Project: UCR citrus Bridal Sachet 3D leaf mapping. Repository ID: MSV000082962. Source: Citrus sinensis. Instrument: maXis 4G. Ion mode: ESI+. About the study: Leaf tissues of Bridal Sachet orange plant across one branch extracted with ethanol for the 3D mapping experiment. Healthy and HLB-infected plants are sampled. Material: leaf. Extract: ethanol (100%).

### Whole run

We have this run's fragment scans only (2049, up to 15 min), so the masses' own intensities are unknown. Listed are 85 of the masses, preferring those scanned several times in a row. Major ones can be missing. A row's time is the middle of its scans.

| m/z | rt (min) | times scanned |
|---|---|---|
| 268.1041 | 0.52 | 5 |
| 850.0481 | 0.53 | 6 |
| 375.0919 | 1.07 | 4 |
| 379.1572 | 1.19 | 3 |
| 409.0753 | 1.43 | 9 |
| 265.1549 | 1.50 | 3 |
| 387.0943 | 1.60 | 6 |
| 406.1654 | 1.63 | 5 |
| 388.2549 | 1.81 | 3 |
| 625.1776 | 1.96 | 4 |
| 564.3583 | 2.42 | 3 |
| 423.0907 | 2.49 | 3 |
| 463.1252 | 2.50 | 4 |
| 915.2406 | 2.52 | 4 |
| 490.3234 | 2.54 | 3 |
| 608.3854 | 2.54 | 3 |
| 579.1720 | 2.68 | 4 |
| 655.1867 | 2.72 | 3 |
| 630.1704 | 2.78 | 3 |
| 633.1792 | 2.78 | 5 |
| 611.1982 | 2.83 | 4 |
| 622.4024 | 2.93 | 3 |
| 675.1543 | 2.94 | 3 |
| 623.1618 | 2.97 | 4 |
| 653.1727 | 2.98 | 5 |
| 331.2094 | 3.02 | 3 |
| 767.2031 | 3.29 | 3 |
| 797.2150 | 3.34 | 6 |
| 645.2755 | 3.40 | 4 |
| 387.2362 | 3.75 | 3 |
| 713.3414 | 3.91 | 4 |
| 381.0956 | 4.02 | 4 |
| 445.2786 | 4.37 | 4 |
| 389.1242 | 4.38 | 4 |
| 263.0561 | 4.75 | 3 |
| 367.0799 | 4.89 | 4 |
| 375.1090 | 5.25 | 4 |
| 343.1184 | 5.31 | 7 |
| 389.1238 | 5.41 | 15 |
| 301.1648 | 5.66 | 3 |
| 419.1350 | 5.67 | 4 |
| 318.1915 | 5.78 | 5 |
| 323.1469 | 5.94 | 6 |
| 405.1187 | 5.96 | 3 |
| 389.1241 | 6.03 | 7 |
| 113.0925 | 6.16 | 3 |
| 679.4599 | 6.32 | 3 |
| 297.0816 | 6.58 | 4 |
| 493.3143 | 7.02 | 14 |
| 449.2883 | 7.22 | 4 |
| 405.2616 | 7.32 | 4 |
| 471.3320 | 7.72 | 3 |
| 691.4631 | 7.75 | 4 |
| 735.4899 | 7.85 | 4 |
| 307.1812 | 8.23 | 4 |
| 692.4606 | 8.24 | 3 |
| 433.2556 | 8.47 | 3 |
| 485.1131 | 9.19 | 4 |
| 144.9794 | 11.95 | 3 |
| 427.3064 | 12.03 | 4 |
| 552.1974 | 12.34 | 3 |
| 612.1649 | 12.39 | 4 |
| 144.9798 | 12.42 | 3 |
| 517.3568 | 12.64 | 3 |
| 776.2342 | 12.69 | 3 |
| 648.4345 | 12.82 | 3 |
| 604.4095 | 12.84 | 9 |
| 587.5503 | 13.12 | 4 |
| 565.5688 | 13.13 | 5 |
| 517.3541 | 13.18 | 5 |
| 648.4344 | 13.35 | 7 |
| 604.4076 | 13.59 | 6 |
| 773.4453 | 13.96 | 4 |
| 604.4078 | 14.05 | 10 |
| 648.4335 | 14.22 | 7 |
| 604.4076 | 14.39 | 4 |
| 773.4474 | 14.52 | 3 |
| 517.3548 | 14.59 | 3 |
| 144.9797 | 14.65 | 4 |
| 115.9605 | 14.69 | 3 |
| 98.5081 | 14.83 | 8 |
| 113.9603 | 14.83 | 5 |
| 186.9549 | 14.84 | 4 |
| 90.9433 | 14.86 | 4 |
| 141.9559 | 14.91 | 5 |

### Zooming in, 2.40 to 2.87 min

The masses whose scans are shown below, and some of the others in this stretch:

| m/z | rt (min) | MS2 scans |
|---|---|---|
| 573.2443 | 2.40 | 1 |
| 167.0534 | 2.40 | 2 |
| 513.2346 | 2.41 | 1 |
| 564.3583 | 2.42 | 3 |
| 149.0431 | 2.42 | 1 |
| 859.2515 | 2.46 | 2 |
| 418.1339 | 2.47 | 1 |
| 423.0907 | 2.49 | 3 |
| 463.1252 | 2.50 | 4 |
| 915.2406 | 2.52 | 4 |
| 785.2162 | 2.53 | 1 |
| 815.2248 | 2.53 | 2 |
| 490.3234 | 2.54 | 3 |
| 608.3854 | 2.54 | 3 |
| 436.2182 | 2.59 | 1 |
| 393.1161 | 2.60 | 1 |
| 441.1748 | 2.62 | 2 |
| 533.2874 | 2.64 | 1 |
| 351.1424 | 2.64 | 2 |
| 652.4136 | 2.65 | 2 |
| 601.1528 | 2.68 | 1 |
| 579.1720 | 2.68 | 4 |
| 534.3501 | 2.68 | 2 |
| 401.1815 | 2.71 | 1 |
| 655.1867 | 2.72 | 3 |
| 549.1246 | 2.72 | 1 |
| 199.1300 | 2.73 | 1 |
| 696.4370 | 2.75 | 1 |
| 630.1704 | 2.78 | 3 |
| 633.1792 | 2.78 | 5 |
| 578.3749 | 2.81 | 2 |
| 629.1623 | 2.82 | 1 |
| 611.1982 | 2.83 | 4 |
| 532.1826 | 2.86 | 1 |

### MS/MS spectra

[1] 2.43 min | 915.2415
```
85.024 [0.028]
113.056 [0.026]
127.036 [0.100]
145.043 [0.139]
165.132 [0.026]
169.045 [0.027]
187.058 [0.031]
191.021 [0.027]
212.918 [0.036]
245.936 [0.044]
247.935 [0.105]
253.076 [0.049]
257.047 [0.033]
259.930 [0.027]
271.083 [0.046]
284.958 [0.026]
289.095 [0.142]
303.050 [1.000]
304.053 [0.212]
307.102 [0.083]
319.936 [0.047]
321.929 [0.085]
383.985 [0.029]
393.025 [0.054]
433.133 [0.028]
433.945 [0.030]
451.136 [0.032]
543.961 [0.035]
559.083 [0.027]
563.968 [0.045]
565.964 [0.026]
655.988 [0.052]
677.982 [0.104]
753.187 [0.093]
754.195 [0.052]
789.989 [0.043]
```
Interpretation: Tentative composition C39H47O25+.
Assigned peaks: 753.187 = C33H37O20+; 307.102 = C12H19O9+; 303.050 = C15H11O7+; 271.083 = C12H15O7+

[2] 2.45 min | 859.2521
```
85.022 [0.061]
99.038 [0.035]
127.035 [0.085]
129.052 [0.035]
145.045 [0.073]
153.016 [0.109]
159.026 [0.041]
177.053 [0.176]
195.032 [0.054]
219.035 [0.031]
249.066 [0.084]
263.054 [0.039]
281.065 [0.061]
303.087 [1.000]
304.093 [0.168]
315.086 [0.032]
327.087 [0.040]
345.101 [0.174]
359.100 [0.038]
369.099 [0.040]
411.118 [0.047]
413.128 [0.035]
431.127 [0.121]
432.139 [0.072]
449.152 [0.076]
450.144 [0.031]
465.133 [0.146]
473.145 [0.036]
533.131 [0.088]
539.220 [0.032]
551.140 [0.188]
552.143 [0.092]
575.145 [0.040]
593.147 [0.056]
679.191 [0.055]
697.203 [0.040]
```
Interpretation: Likely formula C37H46O23 ([M+H]+, ion C37H47O23+).
Assigned peaks: 679.191 = C24H39O22+; 593.147 = C27H29O15+; 431.127 = C29H19O4+; 345.101 = C11H21O12+; 303.087 = C16H15O6+; 281.065 = C13H13O7+; 177.053 = C10H9O3+

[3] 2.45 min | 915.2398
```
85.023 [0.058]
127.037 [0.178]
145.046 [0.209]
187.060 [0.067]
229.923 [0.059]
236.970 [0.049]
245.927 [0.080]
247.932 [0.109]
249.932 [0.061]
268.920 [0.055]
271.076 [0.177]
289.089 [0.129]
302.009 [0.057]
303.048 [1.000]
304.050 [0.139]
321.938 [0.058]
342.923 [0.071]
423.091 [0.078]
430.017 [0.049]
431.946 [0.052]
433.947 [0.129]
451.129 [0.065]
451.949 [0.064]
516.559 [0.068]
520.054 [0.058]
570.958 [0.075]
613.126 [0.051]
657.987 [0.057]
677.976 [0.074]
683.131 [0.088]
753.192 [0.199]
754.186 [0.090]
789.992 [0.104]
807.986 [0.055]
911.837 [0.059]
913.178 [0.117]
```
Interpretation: Tentative composition C39H47O25+. Class: Flavonoids.
Assigned peaks: 683.131 = C25H31O22+; 423.091 = C19H19O11+; 303.048 = C15H11O7+; 289.089 = C12H17O8+; 271.076 = C19H11O2+; 187.060 = C8H11O5+; 127.037 = C6H7O3+

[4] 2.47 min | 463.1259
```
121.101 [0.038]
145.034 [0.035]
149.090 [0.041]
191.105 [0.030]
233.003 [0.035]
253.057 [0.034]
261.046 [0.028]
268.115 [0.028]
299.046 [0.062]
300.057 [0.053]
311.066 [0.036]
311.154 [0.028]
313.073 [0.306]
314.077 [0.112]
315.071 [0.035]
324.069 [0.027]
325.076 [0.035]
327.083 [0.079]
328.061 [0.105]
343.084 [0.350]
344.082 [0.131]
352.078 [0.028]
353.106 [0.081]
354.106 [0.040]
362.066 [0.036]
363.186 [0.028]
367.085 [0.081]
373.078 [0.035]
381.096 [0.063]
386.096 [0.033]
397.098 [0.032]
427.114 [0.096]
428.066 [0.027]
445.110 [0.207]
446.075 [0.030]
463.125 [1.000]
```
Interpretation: Tentative composition C22H23O11+.

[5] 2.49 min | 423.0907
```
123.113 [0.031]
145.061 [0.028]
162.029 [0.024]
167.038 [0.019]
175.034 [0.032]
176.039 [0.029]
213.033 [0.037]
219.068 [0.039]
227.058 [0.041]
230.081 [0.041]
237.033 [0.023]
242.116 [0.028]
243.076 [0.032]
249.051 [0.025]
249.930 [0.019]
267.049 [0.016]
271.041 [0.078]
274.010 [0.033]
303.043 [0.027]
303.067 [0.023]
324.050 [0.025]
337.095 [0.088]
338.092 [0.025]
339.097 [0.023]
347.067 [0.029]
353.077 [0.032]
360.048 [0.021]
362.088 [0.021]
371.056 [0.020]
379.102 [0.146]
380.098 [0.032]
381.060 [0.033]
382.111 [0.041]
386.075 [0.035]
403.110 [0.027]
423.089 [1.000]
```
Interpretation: Tentative composition C17H20NaO11+. This scan alone may not settle the call.

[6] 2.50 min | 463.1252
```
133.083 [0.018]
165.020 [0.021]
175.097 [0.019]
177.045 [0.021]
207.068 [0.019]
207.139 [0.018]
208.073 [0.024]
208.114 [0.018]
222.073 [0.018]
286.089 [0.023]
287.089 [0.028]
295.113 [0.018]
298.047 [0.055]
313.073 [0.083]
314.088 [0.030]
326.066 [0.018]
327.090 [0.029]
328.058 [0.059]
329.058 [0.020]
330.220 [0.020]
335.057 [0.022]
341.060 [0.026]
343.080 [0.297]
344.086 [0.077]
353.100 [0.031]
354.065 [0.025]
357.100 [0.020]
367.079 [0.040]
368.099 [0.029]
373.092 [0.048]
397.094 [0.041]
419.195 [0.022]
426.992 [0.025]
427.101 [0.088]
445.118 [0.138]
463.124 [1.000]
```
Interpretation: Ion formula C22H23O11+; adduct and structure open.
Assigned peaks: 463.124 = C22H23O11+ (precursor); 427.101 = C22H19O9+ loss of 2 H2O; 397.094 = C21H17O8+; 373.092 = C19H17O8+ loss of C3H6O3; 367.079 = C20H15O7+; 353.100 = C20H17O6+; 343.080 = C18H15O7+; 335.057 = C12H15O11+; 313.073 = C10H17O11+; 287.089 = C16H15O5+; 175.097 = C8H15O4+

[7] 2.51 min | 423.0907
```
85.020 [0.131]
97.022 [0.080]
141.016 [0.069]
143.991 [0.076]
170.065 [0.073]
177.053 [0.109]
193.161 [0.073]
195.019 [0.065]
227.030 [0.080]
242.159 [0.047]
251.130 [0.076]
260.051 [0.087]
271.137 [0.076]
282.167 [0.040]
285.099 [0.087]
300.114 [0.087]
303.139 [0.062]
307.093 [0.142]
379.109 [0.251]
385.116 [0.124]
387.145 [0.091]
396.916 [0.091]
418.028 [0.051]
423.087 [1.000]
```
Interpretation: Tentative composition C17H20NaO11+. This scan alone may not settle the call.

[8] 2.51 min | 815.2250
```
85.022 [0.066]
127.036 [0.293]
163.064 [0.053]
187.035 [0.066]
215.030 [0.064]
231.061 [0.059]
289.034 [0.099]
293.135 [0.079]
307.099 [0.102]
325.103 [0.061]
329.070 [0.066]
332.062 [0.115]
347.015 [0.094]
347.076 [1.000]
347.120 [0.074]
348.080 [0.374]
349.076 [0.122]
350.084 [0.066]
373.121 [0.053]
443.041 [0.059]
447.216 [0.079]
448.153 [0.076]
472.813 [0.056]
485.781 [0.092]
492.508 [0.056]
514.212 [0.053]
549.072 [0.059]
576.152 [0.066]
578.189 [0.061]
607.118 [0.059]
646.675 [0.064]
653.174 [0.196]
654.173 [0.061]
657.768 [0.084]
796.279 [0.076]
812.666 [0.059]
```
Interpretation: Tentative composition C35H43O22+.
Structure candidates for C35H42O22 [M+H]+, most likely first: COc1cc(-c2oc3c(OC)c(O)cc(O)c3c(=O)c2OC2OC(COC(=O)CC(C)(O)CC(=O)OC3OC(CO)C(O)C(O)C3O)C(O)C(O)C2O)ccc1O 0.14; other 0.86
Assigned peaks: 549.072 = C20H21O18+; 447.216 = C28H31O5+; 373.121 = C27H17O2+; 349.076 = C13H17O11+; 347.120 = C11H23O12+; 347.076 = C17H15O8+; 329.070 = C10H17O12+; 307.099 = C12H19O9+; 293.135 = C16H21O5+; 289.034 = C14H9O7+

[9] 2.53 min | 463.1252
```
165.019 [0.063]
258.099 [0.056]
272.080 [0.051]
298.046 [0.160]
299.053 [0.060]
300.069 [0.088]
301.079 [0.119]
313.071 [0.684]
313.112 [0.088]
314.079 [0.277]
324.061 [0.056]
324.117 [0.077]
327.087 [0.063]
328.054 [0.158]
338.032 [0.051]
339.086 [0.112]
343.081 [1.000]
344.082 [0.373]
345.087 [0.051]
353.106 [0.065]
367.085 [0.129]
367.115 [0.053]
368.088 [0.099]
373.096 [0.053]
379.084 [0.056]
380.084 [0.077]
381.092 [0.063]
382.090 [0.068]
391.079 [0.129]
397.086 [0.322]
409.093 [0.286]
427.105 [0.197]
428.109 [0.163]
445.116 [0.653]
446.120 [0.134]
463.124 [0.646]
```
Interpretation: Ion formula C22H23O11+; adduct and structure open. Class: Flavonoids.
Assigned peaks: 463.124 = C22H23O11+ (precursor); 427.105 = C22H19O9+ loss of 2 H2O; 409.093 = C22H17O8+ loss of 3 H2O; 391.079 = C22H15O7+; 381.092 = C21H17O7+; 367.115 = C21H19O6+ loss of CH4O5; 343.081 = C18H15O7+; 339.086 = C19H15O6+; 327.087 = C18H15O6+; 313.071 = C17H13O6+; 165.019 = C8H5O4+

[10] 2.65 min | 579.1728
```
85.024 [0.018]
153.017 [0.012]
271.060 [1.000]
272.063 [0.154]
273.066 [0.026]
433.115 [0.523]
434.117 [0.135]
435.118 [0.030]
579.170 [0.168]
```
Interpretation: Ion formula C27H31O14+; adduct and structure open.
Assigned peaks: 579.170 = C27H31O14+ (precursor); 433.115 = C21H21O10+; 271.060 = C15H11O5+

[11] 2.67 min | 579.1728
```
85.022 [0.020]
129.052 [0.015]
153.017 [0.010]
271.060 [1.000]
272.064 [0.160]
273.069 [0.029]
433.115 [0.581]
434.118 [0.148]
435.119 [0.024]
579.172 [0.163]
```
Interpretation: Ion formula C27H31O14+; adduct and structure open.
Assigned peaks: 579.172 = C27H31O14+ (precursor); 433.115 = C21H21O10+; 271.060 = C15H11O5+

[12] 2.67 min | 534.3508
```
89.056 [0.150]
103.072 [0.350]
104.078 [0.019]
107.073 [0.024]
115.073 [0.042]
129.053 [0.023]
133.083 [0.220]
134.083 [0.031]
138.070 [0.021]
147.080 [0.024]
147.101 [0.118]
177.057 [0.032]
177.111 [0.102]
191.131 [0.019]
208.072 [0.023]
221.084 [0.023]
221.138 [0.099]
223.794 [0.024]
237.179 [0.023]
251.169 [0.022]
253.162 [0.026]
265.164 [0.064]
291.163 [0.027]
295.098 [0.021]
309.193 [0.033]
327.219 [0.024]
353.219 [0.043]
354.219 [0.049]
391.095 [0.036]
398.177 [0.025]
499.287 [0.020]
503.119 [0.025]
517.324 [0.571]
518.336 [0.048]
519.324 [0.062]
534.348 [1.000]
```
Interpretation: Likely formula C23H48O12 ([M+NH4]+, ion C23H52NO12+).
Structure candidates for C23H48O12 [M+NH4]+, most likely first: COCCOCCOCCOCCOCCOCCOCCOCCOCCOCCOCCO 0.53; other 0.47
Assigned peaks: 534.348 = C23H52NO12+ (precursor); 517.324 = C23H49O12+ loss of NH3; 265.164 = C12H25O6+; 253.162 = C11H25O6+; 221.138 = C10H21O5+; 177.111 = C8H17O4+; 147.101 = C7H15O3+; 147.080 = C10H11O+

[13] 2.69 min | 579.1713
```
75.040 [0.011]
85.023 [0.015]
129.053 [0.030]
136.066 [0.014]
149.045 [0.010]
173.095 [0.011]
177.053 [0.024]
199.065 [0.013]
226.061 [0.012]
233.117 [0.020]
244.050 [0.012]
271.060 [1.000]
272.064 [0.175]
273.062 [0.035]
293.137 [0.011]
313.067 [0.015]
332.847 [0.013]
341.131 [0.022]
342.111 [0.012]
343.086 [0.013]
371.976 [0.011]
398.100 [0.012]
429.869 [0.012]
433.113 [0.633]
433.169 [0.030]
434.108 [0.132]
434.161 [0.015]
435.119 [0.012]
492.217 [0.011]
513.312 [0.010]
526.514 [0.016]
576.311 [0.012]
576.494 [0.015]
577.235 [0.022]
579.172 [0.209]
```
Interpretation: Ion formula C27H31O14+; adduct and structure open.
Assigned peaks: 579.172 = C27H31O14+ (precursor); 433.113 = C21H21O10+; 271.060 = C15H11O5+

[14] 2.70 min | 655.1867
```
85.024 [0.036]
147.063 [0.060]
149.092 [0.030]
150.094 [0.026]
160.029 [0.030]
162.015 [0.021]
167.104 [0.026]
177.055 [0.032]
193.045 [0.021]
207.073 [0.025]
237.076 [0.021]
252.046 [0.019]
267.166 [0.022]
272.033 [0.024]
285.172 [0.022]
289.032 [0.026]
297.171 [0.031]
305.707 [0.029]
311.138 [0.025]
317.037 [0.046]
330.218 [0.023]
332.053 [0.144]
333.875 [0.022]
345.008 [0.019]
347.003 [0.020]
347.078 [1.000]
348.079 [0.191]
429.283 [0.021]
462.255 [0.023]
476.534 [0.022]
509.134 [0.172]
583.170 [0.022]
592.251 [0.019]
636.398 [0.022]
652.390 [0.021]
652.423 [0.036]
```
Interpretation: Ion formula C29H35O17+; adduct and structure open. Class: Flavonoids.

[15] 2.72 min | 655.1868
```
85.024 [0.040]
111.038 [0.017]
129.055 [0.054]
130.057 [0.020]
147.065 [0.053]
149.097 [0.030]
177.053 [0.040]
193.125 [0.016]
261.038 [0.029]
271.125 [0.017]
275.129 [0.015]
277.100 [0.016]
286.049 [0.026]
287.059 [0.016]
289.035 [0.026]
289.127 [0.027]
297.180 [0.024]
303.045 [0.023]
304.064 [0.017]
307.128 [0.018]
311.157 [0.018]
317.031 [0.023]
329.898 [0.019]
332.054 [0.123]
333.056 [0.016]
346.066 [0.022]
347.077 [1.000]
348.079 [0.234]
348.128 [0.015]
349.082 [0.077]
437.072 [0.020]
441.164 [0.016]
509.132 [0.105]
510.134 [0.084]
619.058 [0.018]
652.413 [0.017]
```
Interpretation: Ion formula C29H35O17+; adduct and structure open. Class: Flavonoids.
Assigned peaks: 177.053 = C10H9O3+; 147.065 = C6H11O4+; 129.055 = C6H9O3+

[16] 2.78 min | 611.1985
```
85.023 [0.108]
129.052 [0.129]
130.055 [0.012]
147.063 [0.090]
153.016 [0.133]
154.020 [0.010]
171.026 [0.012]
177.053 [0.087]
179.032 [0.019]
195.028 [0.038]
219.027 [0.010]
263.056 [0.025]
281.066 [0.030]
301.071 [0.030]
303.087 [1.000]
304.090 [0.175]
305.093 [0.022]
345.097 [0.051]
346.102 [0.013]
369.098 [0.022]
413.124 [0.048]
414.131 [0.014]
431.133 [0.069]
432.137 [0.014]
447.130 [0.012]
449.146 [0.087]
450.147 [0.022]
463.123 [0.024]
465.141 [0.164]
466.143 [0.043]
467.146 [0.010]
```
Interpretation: [M+H]+ of Hesperidin (C28H34O15); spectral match. COc1ccc(C2CC(=O)c3c(O)cc(OC4OC(COC5OC(C)C(O)C(O)C5O)C(O)C(O)C4O)cc3O2)cc1O Alternative with the same formula: 7-[(2-O-alpha-L-Rhamnopyranosyl-beta-D-glucopyranosyl)oxy]-4',5-dihydroxy-3'-methoxyflavanone (COc1cc(C2CC(=O)c3c(O)cc(OC4OC(CO)C(O)C(O)C4OC4OC(C)C(O)C(O)C4O)cc3O2)ccc1O).
Assigned peaks: 465.141 = C22H25O11+; 431.133 = C22H23O9+; 345.097 = C18H17O7+; 303.087 = C16H15O6+; 263.056 = C13H11O6+; 219.027 = C11H7O5+; 195.028 = C9H7O5+; 179.032 = C9H7O4+; 177.053 = C10H9O3+; 153.016 = C7H5O4+

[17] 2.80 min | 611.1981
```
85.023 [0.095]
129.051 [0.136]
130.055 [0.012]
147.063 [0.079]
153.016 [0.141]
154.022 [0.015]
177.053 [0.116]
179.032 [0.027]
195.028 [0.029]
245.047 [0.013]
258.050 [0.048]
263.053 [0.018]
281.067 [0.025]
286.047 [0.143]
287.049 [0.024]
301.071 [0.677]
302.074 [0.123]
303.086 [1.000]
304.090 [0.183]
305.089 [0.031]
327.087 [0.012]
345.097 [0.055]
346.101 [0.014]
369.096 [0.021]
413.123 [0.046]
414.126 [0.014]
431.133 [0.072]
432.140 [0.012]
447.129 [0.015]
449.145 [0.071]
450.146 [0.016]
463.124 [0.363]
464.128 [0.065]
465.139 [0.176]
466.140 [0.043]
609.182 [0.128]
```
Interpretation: C28H34O15, [M+H]+: Hesperidin or an isomer (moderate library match). COc1ccc(C2CC(=O)c3c(O)cc(OC4OC(COC5OC(C)C(O)C(O)C5O)C(O)C(O)C4O)cc3O2)cc1O Could also be Neohesperidin (COc1ccc(C2CC(=O)c3c(O)cc(OC4OC(CO)C(O)C(O)C4OC4OC(C)C(O)C(O)C4O)cc3O2)cc1O).
Assigned peaks: 465.139 = C22H25O11+; 449.145 = C22H25O10+; 431.133 = C22H23O9+; 413.123 = C22H21O8+; 369.096 = C20H17O7+; 345.097 = C18H17O7+; 327.087 = C18H15O6+; 303.086 = C16H15O6+; 301.071 = C16H13O6+; 281.067 = C13H13O7+; 263.053 = C13H11O6+; 195.028 = C9H7O5+; 179.032 = C9H7O4+; 177.053 = C10H9O3+; 153.016 = C7H5O4+

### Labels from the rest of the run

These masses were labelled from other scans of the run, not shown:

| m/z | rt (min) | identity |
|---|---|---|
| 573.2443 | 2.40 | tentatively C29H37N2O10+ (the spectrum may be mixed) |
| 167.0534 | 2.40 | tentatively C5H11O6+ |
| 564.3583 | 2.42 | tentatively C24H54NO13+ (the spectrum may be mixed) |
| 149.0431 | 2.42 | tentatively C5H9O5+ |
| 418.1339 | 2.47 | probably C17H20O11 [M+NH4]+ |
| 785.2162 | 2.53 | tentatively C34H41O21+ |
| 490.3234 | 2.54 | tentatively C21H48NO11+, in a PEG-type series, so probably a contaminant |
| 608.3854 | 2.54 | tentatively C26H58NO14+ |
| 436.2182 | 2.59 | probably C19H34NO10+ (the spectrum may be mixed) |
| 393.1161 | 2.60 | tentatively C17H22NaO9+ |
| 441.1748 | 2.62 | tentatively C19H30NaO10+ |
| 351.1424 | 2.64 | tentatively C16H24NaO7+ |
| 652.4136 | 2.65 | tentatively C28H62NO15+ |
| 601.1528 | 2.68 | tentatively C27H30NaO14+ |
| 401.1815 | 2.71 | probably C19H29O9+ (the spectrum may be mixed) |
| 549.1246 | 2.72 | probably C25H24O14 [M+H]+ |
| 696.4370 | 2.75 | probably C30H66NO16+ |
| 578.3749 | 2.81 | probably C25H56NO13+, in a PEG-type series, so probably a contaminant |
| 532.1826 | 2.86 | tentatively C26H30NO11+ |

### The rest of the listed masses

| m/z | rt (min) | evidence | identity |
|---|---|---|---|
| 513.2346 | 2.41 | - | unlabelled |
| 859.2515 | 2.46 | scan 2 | probably C37H46O23 [M+H]+ |
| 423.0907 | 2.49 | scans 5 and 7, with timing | probably [M+Na]+ of the molecule that gives 418.1339 (C17H20O11) |
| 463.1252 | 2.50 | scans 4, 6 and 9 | tentatively C22H23O11+ |
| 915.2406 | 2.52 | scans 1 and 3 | tentatively C39H47O25+ |
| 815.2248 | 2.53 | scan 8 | tentatively C35H43O22+ |
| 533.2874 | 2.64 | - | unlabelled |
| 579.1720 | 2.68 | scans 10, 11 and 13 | C27H31O14+ |
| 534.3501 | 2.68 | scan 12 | probably C23H48O12 [M+NH4]+, in a PEG-type series, so probably a contaminant |
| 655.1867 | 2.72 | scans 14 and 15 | C29H35O17+ |
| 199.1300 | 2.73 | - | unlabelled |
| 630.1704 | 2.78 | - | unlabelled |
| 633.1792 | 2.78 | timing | probably [M+Na]+ of the molecule that gives 611.1982 (putatively Hesperidin or an isomer) |
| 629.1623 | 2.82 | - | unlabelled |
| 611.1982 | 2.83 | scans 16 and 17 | putatively Hesperidin or an isomer, C28H34O15 [M+H]+ |

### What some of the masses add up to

- At 2.47 min, 2 masses probably come from one molecule, C17H20O11: 418.1339 [M+NH4]+ and 423.0907 [M+Na]+.
- At 2.83 min, 2 masses probably come from one molecule, putatively Hesperidin or an isomer (C28H34O15): 611.1982 [M+H]+ and 633.1792 [M+Na]+.